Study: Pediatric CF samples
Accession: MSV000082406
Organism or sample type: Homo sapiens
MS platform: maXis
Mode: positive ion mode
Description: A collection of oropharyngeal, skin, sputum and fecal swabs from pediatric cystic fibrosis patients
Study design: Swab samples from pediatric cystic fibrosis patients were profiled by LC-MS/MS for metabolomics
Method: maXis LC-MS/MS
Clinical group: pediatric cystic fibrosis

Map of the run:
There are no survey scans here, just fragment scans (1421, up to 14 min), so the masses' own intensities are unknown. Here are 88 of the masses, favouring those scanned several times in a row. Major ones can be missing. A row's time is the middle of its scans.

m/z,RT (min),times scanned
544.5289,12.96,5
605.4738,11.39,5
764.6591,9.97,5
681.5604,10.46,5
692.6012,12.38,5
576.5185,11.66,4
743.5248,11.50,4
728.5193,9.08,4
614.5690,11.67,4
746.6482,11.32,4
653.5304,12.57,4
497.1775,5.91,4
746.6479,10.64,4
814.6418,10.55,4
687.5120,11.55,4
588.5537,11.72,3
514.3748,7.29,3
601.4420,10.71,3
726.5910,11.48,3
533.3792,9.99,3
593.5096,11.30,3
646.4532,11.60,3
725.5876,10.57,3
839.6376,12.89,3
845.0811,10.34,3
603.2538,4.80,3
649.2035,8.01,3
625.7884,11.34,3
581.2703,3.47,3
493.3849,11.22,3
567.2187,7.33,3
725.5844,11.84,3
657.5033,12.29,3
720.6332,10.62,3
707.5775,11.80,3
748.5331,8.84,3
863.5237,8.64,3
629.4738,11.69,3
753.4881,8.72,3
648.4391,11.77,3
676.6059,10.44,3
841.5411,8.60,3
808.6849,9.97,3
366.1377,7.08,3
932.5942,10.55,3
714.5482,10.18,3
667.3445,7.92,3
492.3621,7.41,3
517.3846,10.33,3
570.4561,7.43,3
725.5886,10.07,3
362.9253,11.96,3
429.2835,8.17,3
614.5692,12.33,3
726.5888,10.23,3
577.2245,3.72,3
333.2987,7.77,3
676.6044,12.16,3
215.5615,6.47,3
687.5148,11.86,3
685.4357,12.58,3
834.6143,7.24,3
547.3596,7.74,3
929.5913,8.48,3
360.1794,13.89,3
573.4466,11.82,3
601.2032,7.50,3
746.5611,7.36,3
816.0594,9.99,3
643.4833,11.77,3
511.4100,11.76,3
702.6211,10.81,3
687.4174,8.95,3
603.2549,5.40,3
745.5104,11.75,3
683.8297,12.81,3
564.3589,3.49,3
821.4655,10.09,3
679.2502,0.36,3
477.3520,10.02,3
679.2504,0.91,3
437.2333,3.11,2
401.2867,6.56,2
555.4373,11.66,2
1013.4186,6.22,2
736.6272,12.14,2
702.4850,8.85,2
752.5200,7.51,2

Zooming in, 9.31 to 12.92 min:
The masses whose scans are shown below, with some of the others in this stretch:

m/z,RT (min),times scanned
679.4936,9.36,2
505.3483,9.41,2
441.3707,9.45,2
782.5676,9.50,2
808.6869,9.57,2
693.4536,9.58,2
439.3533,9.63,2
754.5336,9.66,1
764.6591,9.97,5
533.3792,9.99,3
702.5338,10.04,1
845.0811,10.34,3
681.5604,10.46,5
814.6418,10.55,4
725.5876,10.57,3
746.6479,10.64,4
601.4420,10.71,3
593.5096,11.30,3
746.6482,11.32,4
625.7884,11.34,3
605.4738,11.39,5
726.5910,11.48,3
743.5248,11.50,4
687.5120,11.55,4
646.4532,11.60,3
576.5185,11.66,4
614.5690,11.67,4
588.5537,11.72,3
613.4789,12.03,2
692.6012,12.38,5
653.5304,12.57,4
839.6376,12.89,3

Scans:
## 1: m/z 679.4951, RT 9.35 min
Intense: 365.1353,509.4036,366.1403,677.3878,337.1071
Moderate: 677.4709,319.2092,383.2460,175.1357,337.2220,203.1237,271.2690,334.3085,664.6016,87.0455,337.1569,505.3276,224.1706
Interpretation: No confident match or formula.

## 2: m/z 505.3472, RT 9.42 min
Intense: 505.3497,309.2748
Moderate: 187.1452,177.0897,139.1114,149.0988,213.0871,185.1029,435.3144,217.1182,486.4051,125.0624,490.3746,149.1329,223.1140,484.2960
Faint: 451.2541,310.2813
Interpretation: Best ion formula, uncertain: C28H50NaO6+. This scan alone may not settle the call. (p = 0.73).
Peak formulas, by exact mass: 505.3497: C28H50NaO6+ precursor | 309.2748: C18H38NaO2+ | 217.1182: C12H18NaO2+ | 177.0897: C11H13O2+ | 149.1329: C11H17+ | 139.1114: C9H15O+

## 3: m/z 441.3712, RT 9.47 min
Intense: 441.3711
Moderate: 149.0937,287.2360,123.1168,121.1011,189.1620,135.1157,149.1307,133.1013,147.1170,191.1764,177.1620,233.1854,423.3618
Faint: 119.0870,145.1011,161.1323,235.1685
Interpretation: Likely formula C30H48O2 ([M+H]+, ion C30H49O2+). (p = 0.94). Likely class: Prenol lipids.
Peak formulas, by exact mass: 441.3711: C30H49O2+ precursor | 423.3618: C30H47O+ loss of H2O | 287.2360: C20H31O+ | 235.1685: C15H23O2+ | 161.1323: C12H17+ | 147.1170: C11H15+ | 145.1011: C11H13+ | 135.1157: C10H15+ | 133.1013: C10H13+ | 123.1168: C9H15+ | 121.1011: C9H13+

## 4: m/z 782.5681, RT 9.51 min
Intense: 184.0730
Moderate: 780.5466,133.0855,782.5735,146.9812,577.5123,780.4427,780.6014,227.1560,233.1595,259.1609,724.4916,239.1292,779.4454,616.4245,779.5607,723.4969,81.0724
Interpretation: Likely the lipid PC 36:4 (C44H80NO8P, [M+H]+). (p = 0.75).
Peak formulas, by exact mass: 782.5735: C44H81NO8P+ precursor | 724.4916: C40H71NO8P+ loss of C4H10 | 723.4969: C41H72O8P+ loss of C3H9N | 184.0730: C5H15NO4P+

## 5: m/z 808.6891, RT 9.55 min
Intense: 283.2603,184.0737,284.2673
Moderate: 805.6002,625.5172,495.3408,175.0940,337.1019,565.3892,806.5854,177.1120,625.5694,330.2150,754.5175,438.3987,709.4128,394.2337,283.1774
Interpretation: Not annotated.

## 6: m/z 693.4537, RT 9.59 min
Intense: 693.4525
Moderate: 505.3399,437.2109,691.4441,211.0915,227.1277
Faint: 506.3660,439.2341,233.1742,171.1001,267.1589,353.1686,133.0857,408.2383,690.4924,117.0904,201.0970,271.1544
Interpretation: Small ions: 133.0857 C6H13O3+.

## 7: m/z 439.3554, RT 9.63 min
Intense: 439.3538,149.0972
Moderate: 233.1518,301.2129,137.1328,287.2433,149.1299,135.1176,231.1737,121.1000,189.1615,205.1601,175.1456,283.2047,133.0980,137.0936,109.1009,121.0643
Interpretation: The ion is C30H47O2+.

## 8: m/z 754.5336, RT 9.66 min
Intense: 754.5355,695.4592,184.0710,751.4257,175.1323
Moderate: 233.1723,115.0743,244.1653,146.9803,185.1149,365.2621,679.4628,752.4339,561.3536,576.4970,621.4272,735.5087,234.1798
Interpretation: Best ion formula, uncertain: C42H77NO8P+. This scan alone may not settle the call.

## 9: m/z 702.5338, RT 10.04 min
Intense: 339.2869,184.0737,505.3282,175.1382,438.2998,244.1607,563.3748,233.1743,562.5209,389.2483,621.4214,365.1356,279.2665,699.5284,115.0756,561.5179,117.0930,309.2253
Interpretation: Mass differences fit C2H8NO4P to 561.5179. Small ions: 115.0756 C6H11O2+.

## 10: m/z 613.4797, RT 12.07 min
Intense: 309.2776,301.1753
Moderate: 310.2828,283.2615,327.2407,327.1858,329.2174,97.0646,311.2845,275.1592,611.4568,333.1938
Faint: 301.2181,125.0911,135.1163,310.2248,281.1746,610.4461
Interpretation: Best ion formula, uncertain: C39H65O5+. This scan alone may not settle the call. (p = 0.79).
Peak formulas, by exact mass: 309.2776: C20H37O2+ | 283.2615: C18H35O2+ | 281.1746: C16H25O4+ | 135.1163: C10H15+ | 97.0646: C6H9O+

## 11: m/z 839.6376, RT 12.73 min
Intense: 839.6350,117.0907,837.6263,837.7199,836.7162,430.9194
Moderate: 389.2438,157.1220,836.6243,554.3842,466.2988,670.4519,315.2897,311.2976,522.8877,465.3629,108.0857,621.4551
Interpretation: Small ions: 157.1220 C9H17O2+, 117.0907 C6H13O2+.

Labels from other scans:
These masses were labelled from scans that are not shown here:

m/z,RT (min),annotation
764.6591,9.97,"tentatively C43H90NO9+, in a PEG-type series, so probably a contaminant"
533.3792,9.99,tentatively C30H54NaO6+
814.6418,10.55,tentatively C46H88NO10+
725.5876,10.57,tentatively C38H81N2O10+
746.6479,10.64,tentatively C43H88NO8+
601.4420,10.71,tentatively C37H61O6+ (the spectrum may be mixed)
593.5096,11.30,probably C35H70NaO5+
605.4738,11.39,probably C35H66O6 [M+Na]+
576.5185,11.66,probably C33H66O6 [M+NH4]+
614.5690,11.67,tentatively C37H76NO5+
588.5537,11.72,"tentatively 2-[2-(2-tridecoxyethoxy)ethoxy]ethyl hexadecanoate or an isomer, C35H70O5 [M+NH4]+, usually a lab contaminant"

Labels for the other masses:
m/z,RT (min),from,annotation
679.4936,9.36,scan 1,no label
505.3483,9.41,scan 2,tentatively C28H50NaO6+
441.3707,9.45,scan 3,probably C30H48O2 [M+H]+
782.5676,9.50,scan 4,"likely PC 36:4, C44H80NO8P [M+H]+"
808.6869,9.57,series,"probably a PEG-type polymer or detergent, one of a series with steps of C2H4O"
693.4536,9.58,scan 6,no label
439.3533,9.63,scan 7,probably C30H47O2+
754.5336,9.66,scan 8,tentatively C42H77NO8P+
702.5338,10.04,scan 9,no label
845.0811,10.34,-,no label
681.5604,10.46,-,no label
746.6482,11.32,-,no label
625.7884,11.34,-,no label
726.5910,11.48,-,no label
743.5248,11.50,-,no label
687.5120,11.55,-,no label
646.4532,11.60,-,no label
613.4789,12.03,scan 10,tentatively C39H65O5+
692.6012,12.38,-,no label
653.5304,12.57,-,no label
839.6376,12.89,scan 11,no label